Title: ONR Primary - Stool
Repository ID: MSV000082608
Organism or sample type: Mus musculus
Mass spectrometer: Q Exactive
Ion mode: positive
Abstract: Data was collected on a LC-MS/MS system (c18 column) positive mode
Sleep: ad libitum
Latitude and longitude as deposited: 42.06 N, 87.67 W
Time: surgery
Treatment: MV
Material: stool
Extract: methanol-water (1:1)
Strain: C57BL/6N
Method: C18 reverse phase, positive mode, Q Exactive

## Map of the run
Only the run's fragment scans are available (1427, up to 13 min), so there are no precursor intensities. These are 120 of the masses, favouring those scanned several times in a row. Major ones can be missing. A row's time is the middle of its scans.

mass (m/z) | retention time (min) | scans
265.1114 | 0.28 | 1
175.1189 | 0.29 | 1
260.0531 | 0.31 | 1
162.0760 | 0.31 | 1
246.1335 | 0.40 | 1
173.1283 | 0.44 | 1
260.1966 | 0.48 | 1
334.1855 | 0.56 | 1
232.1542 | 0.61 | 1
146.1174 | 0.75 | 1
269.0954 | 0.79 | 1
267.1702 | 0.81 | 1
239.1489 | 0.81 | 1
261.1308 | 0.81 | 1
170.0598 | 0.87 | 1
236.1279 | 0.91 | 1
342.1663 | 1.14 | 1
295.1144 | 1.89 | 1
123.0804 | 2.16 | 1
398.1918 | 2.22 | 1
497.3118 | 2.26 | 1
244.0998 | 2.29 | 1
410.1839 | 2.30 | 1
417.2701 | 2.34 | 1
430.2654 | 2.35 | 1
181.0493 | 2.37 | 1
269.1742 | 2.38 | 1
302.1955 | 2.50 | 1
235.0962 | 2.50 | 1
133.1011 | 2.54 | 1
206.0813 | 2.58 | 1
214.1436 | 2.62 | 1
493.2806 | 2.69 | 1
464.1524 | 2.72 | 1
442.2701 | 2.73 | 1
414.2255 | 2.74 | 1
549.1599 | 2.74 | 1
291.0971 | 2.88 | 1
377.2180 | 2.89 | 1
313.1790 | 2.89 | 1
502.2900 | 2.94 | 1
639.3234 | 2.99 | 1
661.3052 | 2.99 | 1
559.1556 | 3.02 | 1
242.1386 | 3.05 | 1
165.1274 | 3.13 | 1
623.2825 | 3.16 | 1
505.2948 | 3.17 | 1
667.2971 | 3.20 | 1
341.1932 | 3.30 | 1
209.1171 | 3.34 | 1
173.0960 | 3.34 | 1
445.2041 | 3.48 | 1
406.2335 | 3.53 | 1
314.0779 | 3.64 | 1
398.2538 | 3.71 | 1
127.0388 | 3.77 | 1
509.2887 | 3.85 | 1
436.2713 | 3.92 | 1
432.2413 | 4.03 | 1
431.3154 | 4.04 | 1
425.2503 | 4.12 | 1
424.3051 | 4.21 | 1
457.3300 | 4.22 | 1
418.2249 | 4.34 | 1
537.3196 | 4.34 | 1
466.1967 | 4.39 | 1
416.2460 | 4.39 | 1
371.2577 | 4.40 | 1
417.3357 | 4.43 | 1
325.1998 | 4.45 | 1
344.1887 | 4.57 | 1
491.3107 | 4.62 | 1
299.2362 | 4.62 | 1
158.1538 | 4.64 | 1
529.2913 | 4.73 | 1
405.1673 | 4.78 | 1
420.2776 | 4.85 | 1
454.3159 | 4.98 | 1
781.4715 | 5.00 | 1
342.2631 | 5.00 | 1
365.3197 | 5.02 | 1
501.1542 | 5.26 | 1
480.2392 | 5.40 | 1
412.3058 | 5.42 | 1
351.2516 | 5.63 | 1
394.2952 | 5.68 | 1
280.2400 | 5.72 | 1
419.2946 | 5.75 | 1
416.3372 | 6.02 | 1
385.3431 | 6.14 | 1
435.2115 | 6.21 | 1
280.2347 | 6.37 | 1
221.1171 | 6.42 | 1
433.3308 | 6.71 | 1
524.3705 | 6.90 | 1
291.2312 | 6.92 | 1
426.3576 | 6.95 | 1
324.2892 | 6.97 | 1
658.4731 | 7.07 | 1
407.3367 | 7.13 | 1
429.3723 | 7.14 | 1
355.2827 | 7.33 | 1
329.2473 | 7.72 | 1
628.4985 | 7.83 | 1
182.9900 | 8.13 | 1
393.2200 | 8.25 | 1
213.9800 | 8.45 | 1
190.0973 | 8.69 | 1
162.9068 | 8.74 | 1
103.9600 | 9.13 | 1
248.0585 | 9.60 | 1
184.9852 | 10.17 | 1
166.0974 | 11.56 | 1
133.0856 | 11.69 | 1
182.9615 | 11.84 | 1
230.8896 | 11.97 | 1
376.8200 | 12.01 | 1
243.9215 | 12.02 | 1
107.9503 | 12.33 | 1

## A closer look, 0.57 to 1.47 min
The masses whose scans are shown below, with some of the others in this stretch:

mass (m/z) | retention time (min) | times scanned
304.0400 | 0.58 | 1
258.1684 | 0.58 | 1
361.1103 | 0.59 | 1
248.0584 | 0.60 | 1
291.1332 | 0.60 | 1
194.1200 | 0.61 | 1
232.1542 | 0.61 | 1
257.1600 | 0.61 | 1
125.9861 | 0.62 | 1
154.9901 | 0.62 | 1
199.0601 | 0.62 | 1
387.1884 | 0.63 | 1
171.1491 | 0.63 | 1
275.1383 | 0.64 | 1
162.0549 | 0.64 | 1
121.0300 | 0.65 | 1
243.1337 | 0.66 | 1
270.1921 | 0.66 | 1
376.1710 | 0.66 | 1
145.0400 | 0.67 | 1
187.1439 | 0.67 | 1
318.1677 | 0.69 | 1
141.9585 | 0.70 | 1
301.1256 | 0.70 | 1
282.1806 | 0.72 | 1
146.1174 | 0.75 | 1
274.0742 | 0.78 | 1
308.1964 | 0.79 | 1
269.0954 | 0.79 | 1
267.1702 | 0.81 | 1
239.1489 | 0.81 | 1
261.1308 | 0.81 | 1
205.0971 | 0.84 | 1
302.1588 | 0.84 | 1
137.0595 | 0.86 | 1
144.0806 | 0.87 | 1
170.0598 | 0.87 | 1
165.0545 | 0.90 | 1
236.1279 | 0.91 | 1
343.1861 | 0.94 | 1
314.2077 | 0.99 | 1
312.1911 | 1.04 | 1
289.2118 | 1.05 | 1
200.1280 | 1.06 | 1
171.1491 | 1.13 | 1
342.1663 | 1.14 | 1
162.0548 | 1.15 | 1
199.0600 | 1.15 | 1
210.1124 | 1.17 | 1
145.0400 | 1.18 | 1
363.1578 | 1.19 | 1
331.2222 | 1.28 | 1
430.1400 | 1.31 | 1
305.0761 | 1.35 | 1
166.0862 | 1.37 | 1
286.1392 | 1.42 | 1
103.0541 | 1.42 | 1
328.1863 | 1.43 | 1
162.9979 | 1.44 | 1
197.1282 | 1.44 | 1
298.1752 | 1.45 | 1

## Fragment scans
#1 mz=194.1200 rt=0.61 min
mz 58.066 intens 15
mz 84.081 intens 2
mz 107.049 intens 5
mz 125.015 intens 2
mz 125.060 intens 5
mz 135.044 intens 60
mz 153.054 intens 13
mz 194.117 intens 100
Ion C11H16NO2+, likely [M+H]+ of C11H15NO2; structure open.
Ranked candidates for C11H15NO2 [M+H]+: Butyl 4-aminobenzoate, CCCCOC(=O)c1ccc(N)cc1 19%; pentyl pyridine-4-carboxylate, CCCCCOC(=O)c1ccncc1 4%; none of these 77%
Peak formulas, by exact mass: m/z 58.066 C3H8N+; m/z 107.049 C7H7O+; m/z 125.060 C7H9O2+; m/z 135.044 C8H7O2+; m/z 194.117 precursor

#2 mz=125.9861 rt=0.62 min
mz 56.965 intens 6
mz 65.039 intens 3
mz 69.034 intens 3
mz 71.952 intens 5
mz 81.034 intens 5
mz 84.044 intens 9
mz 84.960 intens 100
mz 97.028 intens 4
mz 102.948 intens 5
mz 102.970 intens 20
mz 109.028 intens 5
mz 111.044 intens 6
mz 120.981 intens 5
Reads as calcium adduct ion (CaC3H4NO2+).

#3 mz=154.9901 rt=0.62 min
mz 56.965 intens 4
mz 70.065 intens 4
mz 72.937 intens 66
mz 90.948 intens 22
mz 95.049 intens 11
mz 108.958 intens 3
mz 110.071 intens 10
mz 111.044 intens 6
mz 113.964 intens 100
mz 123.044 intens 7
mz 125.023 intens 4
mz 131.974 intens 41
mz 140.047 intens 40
Likely inorganic or metal-containing ion.

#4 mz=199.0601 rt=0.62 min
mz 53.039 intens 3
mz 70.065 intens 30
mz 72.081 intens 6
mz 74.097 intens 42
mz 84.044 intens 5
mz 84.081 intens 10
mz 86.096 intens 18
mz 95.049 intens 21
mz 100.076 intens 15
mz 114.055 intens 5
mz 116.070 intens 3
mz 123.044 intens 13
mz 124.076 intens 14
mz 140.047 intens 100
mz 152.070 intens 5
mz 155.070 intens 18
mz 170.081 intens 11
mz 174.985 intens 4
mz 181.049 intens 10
Precursor loses CO2 to 155.070. By mass alone: 155.070 C8H11O3+, 123.044 C7H7O2+, 95.049 C6H7O+.

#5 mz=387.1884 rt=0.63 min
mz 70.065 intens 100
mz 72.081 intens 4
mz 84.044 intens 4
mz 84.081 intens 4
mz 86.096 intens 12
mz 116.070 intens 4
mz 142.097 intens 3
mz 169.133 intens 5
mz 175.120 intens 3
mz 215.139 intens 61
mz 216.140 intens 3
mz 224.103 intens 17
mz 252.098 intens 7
Ion C16H27N4O7+, likely [M+H]+ of C16H26N4O7; structure open.
Ranked candidates for C16H26N4O7 [M+H]+: CC(C)C(NC(=O)C1CCCN1C(=O)CNC(=O)C(N)CC(=O)O)C(=O)O (in silico) 19%; none of these 81%
Peak formulas, by exact mass: m/z 70.065 C4H8N+; m/z 72.081 C4H10N+; m/z 84.044 C4H6NO+; m/z 86.096 C5H12N+; m/z 169.133 C9H17N2O+; m/z 215.139 C10H19N2O3+; m/z 224.103 C10H14N3O3+; m/z 252.098 C11H14N3O4+

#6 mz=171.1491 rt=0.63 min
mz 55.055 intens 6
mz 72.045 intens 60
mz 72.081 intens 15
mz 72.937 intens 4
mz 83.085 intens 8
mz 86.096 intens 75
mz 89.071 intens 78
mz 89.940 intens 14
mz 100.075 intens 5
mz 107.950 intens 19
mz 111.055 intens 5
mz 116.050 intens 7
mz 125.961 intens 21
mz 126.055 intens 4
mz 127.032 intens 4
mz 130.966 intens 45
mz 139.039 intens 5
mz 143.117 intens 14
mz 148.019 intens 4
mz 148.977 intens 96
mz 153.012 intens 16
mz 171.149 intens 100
Best ion formula, uncertain: C9H19N2O+.
Peak formulas, by exact mass: m/z 55.055 C4H7+; m/z 72.045 C3H6NO+; m/z 72.081 C4H10N+; m/z 83.085 C6H11+; m/z 86.096 C5H12N+; m/z 89.071 C3H9N2O+; m/z 100.075 C5H10NO+; m/z 143.117 C7H15N2O+; m/z 171.149 precursor

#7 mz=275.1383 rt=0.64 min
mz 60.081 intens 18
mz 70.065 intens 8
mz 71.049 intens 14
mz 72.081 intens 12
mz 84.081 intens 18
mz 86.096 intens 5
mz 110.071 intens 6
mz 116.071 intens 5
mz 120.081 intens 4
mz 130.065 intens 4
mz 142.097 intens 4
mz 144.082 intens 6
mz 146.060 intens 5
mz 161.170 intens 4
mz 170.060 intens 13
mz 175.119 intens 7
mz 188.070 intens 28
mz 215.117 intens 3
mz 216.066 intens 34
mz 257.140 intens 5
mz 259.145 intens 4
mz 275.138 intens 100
Best ion formula, uncertain: C15H19N2O3+.
Peak formulas, by exact mass: m/z 60.081 C3H10N+; m/z 70.065 C4H8N+; m/z 71.049 C4H7O+; m/z 72.081 C4H10N+; m/z 84.081 C5H10N+; m/z 86.096 C5H12N+; m/z 116.071 C5H10NO2+; m/z 120.081 C8H10N+; m/z 130.065 C9H8N+; m/z 146.060 C9H8NO+; m/z 170.060 C11H8NO+; m/z 188.070 C11H10NO2+; m/z 215.117 C13H15N2O+; m/z 216.066 C12H10NO3+; m/z 275.138 precursor

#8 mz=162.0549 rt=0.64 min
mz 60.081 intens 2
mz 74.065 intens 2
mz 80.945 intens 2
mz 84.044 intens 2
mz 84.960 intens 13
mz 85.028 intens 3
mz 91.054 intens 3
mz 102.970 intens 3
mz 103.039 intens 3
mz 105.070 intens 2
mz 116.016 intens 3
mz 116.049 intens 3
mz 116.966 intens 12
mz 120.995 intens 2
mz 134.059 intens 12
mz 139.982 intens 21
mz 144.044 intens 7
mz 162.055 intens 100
Best ion formula, uncertain: C9H8NO2+.

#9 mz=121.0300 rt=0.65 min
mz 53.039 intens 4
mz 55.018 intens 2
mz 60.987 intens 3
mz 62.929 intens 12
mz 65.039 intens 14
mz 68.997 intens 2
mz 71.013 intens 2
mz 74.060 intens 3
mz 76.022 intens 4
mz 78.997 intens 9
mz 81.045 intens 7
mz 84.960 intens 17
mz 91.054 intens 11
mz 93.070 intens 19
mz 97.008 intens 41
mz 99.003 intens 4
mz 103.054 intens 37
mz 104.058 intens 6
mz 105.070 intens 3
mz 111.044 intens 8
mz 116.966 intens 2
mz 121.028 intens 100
Best ion formula, uncertain: C7H5O2+.

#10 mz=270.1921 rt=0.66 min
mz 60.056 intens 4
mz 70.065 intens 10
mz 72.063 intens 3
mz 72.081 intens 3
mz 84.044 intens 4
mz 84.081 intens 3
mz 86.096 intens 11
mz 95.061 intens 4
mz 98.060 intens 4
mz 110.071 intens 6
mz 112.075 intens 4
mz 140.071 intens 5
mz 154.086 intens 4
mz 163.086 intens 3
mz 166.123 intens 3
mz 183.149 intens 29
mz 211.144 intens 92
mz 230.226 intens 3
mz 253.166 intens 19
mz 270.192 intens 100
[M+H]+ of C12H23N5O2; a weak lead is cyclo(L-Leu-Arg), CC(C)CC1NC(=O)C(CCCNC(=N)N)NC1=O or something close to it.
Ranked candidates for C12H23N5O2 [M+H]+: cyclo(L-Leu-Arg), CC(C)CC1NC(=O)C(CCCNC(=N)N)NC1=O 36%; CCC(C)C1NC(=O)C(CCCNC(=N)N)NC1=O (in silico) 8%; none of these 56%
Peak formulas, by exact mass: m/z 70.065 C4H8N+; m/z 84.044 C4H6NO+; m/z 86.096 C5H12N+; m/z 98.060 C5H8NO+; m/z 110.071 C5H8N3+; m/z 140.071 C7H10NO2+; m/z 183.149 C10H19N2O+; m/z 211.144 C11H19N2O2+; m/z 253.166 C12H21N4O2+; m/z 270.192 precursor

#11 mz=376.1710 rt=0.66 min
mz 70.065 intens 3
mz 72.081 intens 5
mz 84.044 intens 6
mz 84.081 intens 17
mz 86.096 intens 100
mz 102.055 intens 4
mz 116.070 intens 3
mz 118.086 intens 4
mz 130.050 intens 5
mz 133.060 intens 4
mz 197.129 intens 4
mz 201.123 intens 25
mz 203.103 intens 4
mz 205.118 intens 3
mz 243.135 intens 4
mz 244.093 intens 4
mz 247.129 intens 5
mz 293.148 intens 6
[M+H]+ of C15H25N3O8; a weak lead is Asp-Leu-Glu, CC(C)CC(NC(=O)C(N)CC(=O)O)C(=O)NC(CCC(=O)O)C(=O)O or something close to it.
Peak formulas, by exact mass: m/z 72.081 C4H10N+; m/z 84.044 C4H6NO+; m/z 84.081 C5H10N+; m/z 86.096 C5H12N+; m/z 102.055 C4H8NO2+; m/z 118.086 C5H12NO2+; m/z 130.050 C5H8NO3+; m/z 133.060 C4H9N2O3+; m/z 197.129 C10H17N2O2+; m/z 201.123 C9H17N2O3+; m/z 247.129 C10H19N2O5+

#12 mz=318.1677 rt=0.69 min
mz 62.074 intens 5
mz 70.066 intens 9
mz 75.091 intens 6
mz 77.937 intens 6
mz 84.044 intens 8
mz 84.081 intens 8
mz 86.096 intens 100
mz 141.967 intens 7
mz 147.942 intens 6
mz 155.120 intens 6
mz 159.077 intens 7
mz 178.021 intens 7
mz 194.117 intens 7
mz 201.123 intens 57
By mass alone: 159.077 C6H11N2O3+, 86.096 C5H12N+, 84.081 C5H10N+, 84.044 C4H6NO+, 70.066 C4H8N+.

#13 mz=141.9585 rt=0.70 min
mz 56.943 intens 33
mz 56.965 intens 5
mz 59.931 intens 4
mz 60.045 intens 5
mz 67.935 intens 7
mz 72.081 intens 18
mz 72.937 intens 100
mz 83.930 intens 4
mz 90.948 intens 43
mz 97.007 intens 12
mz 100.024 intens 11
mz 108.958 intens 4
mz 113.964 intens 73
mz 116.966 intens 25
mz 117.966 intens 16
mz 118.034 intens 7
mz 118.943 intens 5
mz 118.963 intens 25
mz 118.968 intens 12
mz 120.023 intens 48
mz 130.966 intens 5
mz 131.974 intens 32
Likely inorganic or metal-containing ion.

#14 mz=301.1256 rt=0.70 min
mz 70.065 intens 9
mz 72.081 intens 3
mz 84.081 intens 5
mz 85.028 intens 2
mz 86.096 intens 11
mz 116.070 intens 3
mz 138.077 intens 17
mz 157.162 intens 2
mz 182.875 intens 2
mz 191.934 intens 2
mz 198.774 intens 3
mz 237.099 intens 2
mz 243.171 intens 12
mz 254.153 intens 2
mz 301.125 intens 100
By mass alone: 138.077 C5H8N5+, 116.070 C5H10NO2+, 86.096 C5H12N+, 85.028 C4H5O2+, 84.081 C5H10N+, 72.081 C4H10N+, 70.065 C4H8N+.

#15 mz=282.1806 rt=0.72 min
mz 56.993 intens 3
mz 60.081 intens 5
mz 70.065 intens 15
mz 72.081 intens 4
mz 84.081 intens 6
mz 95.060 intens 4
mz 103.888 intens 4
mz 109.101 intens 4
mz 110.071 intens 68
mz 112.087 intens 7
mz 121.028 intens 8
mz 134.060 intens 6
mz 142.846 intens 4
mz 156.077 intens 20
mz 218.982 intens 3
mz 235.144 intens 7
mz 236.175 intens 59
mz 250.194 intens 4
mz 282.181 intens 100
[M+H]+ of C14H23N3O3; probably 3-(1H-imidazol-5-yl)-2-(octanoylamino)propanoic acid, CCCCCCCC(=O)NC(Cc1cnc[nH]1)C(=O)O or a near isomer. Class: Carboxylic acids and derivatives.
Ranked candidates for C14H23N3O3 [M+H]+: 3-(1H-imidazol-5-yl)-2-(octanoylamino)propanoic acid, CCCCCCCC(=O)NC(Cc1cnc[nH]1)C(=O)O 21%; none of these 79%
Peak formulas, by exact mass: m/z 60.081 C3H10N+; m/z 70.065 C4H8N+; m/z 72.081 C4H10N+; m/z 84.081 C5H10N+; m/z 95.060 C5H7N2+; m/z 109.101 C8H13+; m/z 110.071 C5H8N3+; m/z 112.087 C5H10N3+; m/z 121.028 C7H5O2+; m/z 134.060 C8H8NO+; m/z 156.077 C6H10N3O2+; m/z 235.144 C13H19N2O2+; m/z 236.175 C13H22N3O+; m/z 282.181 precursor

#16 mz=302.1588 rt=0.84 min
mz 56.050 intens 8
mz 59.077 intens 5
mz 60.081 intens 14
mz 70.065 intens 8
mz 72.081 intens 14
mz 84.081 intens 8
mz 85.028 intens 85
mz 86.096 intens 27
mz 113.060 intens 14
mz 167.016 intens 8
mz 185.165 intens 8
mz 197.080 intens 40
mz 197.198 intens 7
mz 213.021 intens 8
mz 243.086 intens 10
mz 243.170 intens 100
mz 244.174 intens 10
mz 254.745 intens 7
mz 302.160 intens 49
CAR 7:2;O2, C14H23NO6, [M+H]+; acylcarnitine by its class-specific fragments.
Peak formulas, by exact mass: m/z 56.050 C3H6N+; m/z 60.081 C3H10N+; m/z 70.065 C4H8N+; m/z 72.081 C4H10N+; m/z 84.081 C5H10N+; m/z 85.028 C4H5O2+; m/z 86.096 C5H12N+; m/z 113.060 C6H9O2+; m/z 197.080 C10H13O4+; m/z 243.086 C11H15O6+; m/z 302.160 precursor

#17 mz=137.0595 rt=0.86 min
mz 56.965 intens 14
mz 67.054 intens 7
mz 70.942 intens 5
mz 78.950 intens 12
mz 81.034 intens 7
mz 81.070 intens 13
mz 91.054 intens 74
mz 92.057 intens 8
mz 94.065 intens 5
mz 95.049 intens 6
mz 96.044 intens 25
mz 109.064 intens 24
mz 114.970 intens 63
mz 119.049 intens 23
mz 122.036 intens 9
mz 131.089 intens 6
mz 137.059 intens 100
The ion is C8H9O2+.
Peak formulas, by exact mass: m/z 67.054 C5H7+; m/z 81.034 C5H5O+; m/z 81.070 C6H9+; m/z 91.054 C7H7+; m/z 95.049 C6H7O+; m/z 109.064 C7H9O+; m/z 119.049 C8H7O+; m/z 122.036 C7H6O2+•; m/z 137.059 precursor

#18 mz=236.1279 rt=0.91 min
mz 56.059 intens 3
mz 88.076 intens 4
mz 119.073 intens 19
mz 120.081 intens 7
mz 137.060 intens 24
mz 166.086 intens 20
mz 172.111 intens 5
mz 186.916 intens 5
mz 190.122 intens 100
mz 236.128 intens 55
Ion C13H18NO3+, likely [M+H]+ of C13H17NO3; structure open.
Ranked candidates for C13H17NO3 [M+H]+: CC(=O)C(C)NC(Cc1ccccc1)C(=O)O (in silico) 19%; none of these 81%
Peak formulas, by exact mass: m/z 88.076 C4H10NO+; m/z 119.073 C8H9N+•; m/z 120.081 C8H10N+; m/z 137.060 C8H9O2+; m/z 166.086 C9H12NO2+; m/z 172.111 C12H14N+; m/z 190.122 C12H16NO+; m/z 236.128 precursor

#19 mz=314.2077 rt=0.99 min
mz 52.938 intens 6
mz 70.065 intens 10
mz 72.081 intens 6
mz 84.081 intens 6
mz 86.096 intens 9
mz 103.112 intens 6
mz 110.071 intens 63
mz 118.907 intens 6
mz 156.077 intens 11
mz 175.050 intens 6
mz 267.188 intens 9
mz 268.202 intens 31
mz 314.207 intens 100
The ion is C15H28N3O4+.
Peak formulas, by exact mass: m/z 70.065 C4H8N+; m/z 72.081 C4H10N+; m/z 84.081 C5H10N+; m/z 86.096 C5H12N+; m/z 103.112 C6H15O+; m/z 110.071 C5H8N3+; m/z 156.077 C6H10N3O2+; m/z 268.202 C14H26N3O2+; m/z 314.207 precursor

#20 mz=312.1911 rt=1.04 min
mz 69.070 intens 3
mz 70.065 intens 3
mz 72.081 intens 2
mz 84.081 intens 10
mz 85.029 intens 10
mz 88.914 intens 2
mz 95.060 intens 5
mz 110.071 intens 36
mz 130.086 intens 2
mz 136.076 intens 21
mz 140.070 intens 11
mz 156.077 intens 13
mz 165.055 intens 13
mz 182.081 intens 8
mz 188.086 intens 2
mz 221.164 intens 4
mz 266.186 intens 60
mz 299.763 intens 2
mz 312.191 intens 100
The ion is C15H26N3O4+.
Peak formulas, by exact mass: m/z 69.070 C5H9+; m/z 70.065 C4H8N+; m/z 84.081 C5H10N+; m/z 85.029 C4H5O2+; m/z 95.060 C5H7N2+; m/z 110.071 C5H8N3+; m/z 136.076 C8H10NO+; m/z 140.070 C7H10NO2+; m/z 156.077 C6H10N3O2+; m/z 165.055 C9H9O3+; m/z 182.081 C9H12NO3+; m/z 221.164 C13H21N2O+; m/z 266.186 C14H24N3O2+; m/z 312.191 precursor

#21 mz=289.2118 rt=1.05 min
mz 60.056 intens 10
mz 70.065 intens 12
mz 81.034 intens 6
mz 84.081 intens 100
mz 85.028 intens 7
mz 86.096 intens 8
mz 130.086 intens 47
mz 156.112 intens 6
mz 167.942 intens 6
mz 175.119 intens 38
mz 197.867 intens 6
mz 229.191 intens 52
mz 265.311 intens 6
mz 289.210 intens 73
Ion C14H29N2O4+, likely [M+H]+ of C14H28N2O4; structure open. Class: Carboxylic acids and derivatives.
Peak formulas, by exact mass: m/z 70.065 C4H8N+; m/z 81.034 C5H5O+; m/z 84.081 C5H10N+; m/z 85.028 C4H5O2+; m/z 86.096 C5H12N+; m/z 130.086 C6H12NO2+; m/z 229.191 C12H25N2O2+; m/z 289.210 precursor

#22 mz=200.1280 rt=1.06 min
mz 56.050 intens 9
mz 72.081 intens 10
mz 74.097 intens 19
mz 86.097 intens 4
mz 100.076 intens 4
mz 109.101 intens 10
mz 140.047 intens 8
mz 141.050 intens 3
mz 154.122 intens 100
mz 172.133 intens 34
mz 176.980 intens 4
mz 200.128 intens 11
The ion is C10H18NO3+.
Peak formulas, by exact mass: m/z 56.050 C3H6N+; m/z 72.081 C4H10N+; m/z 74.097 C4H12N+; m/z 86.097 C5H12N+; m/z 100.076 C5H10NO+; m/z 109.101 C8H13+; m/z 154.122 C9H16NO+; m/z 172.133 C9H18NO2+; m/z 200.128 precursor

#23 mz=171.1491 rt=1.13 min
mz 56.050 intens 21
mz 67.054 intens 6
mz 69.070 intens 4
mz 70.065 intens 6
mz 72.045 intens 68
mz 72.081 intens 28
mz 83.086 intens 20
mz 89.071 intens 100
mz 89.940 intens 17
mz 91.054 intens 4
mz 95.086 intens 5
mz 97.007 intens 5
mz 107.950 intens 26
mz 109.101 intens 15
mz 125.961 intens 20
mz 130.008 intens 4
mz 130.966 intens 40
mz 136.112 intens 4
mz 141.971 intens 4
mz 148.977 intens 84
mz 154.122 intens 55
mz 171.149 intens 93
Ion C9H19N2O+, likely [M+H]+ of C9H18N2O; structure open.
Ranked candidates for C9H18N2O [M+H]+: 3-Cyclohexyl-1,1-dimethylurea, CN(C)C(=O)NC1CCCCC1 43%; none of these 57%
Peak formulas, by exact mass: m/z 56.050 C3H6N+; m/z 67.054 C5H7+; m/z 69.070 C5H9+; m/z 70.065 C4H8N+; m/z 72.045 C3H6NO+; m/z 72.081 C4H10N+; m/z 83.086 C6H11+; m/z 89.071 C3H9N2O+; m/z 95.086 C7H11+; m/z 109.101 C8H13+; m/z 154.122 C9H16NO+; m/z 171.149 precursor

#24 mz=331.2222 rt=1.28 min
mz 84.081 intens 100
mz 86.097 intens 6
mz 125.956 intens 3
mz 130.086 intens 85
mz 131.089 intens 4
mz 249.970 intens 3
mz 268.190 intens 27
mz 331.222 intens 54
Ion C16H31N2O5+, likely [M+H]+ of C16H30N2O5; structure open. Class: Carboxylic acids and derivatives.
Ranked candidates for C16H30N2O5 [M+H]+: NC(CCCCNC(=O)CCCCCCCCC(=O)O)C(=O)O (in silico) 12%; NCCCCC(NC(=O)CCCCCCCCC(=O)O)C(=O)O (in silico) 7%; none of these 81%
Peak formulas, by exact mass: m/z 84.081 C5H10N+; m/z 86.097 C5H12N+; m/z 130.086 C6H12NO2+; m/z 268.190 C15H26NO3+; m/z 331.222 precursor

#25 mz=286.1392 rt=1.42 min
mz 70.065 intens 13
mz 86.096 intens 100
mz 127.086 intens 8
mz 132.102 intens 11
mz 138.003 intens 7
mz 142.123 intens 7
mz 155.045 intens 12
Ion C12H20N3O5+, likely [M+H]+ of C12H19N3O5; structure open.
Ranked candidates for C12H19N3O5 [M+H]+: CC(C)CC(NC(=O)CCC1NC(=O)NC1=O)C(=O)O 26%; none of these 74%
Peak formulas, by exact mass: m/z 70.065 C4H8N+; m/z 86.096 C5H12N+; m/z 127.086 C6H11N2O+; m/z 132.102 C6H14NO2+; m/z 142.123 C8H16NO+; m/z 155.045 C6H7N2O3+

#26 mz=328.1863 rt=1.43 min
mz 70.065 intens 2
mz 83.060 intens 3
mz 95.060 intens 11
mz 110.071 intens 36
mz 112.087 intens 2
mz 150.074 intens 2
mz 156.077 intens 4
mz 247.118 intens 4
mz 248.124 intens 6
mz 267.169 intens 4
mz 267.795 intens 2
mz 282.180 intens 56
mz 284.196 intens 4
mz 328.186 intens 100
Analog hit: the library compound | CCCCCCCCC(=O)NC(Cc1c[nH]cn1)C(=O)O | [M+H]+ | delta +31.9898 | +O2. That gives C15H25N3O5 ([M+H]+). The link is tentative.
Peak formulas, by exact mass: m/z 70.065 C4H8N+; m/z 83.060 C4H7N2+; m/z 95.060 C5H7N2+; m/z 110.071 C5H8N3+; m/z 112.087 C5H10N3+; m/z 156.077 C6H10N3O2+; m/z 267.169 C14H23N2O3+; m/z 282.180 C14H24N3O3+; m/z 284.196 C14H26N3O3+; m/z 328.186 precursor

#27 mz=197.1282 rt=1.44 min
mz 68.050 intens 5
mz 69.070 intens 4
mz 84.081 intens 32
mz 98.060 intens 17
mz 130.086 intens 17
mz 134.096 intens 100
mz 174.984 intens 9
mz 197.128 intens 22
The ion is C10H17N2O2+.
Peak formulas, by exact mass: m/z 68.050 C4H6N+; m/z 84.081 C5H10N+; m/z 98.060 C5H8NO+; m/z 130.086 C6H12NO2+; m/z 134.096 C9H12N+; m/z 197.128 precursor

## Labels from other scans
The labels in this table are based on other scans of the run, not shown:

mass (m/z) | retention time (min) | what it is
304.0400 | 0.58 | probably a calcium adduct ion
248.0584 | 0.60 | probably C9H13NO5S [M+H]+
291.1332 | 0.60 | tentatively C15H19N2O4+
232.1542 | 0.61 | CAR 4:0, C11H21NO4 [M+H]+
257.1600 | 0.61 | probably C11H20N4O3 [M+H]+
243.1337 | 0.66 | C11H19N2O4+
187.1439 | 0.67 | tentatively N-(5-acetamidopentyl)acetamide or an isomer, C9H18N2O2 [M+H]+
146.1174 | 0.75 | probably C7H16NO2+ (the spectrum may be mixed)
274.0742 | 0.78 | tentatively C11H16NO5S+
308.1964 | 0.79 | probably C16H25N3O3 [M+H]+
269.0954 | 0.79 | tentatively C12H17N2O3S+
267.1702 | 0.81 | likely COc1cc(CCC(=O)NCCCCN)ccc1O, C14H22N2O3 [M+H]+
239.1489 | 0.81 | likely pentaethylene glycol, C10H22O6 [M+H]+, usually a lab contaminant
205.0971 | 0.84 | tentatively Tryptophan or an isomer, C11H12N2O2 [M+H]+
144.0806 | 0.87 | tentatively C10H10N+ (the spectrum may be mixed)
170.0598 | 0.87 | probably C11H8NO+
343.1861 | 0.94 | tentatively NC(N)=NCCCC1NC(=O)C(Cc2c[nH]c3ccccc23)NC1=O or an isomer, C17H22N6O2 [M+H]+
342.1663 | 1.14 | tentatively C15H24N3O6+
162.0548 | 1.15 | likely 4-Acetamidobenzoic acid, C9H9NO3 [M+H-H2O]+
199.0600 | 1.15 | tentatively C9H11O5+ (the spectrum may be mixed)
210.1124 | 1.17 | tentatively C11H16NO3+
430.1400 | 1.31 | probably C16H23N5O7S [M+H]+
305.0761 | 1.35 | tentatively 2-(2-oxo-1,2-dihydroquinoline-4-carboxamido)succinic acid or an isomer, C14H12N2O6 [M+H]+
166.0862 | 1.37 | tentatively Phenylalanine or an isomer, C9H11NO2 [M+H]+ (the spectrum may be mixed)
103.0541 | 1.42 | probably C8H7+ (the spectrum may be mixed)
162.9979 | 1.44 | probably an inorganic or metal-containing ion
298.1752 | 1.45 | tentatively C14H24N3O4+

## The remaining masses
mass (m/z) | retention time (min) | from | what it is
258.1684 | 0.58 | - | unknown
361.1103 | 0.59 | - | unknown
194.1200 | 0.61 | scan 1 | probably C11H15NO2 [M+H]+
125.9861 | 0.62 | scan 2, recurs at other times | probably a calcium adduct ion (perhaps background, or a peak's tail)
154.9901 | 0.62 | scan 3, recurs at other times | probably an inorganic or metal-containing ion (perhaps background, or a peak's tail)
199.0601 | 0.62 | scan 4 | unknown
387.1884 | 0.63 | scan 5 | probably C16H26N4O7 [M+H]+
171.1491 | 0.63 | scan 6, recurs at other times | tentatively C9H19N2O+ (perhaps background, or a peak's tail)
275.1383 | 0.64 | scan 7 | tentatively C15H19N2O3+
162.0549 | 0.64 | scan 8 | tentatively C9H8NO2+
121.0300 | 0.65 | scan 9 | tentatively C7H5O2+
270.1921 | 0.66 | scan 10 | tentatively cyclo(L-Leu-Arg) or an isomer, C12H23N5O2 [M+H]+
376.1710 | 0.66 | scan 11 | tentatively Asp-Leu-Glu or an isomer, C15H25N3O8 [M+H]+
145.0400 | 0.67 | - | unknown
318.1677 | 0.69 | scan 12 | unknown
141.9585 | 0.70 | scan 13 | probably an inorganic or metal-containing ion
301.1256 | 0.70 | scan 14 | unknown
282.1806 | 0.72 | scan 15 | likely 3-(1H-imidazol-5-yl)-2-(octanoylamino)propanoic acid or an isomer, C14H23N3O3 [M+H]+
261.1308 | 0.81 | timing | probably [M+Na]+ of the molecule that gives 239.1489 (likely pentaethylene glycol), usually a lab contaminant
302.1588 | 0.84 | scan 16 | CAR 7:2;O2, C14H23NO6 [M+H]+
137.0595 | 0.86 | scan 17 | C8H9O2+
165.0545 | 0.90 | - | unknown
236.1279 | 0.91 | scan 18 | probably C13H17NO3 [M+H]+
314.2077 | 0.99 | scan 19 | C15H28N3O4+
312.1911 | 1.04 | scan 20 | C15H26N3O4+
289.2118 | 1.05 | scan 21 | probably C14H28N2O4 [M+H]+
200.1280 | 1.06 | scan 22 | C10H18NO3+
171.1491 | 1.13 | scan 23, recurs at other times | probably C9H18N2O [M+H]+ (perhaps background, or a peak's tail)
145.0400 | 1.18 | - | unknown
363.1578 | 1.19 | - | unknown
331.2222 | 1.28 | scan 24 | probably C16H30N2O5 [M+H]+
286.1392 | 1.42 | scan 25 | probably C12H19N3O5 [M+H]+
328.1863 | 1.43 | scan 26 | probably C15H25N3O5 [M+H]+
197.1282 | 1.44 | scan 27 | C10H17N2O2+

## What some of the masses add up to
- At 0.81 min, 2 masses probably come from one molecule, likely pentaethylene glycol (C10H22O6), usually a lab contaminant: 239.1489 [M+H]+ and 261.1308 [M+Na]+.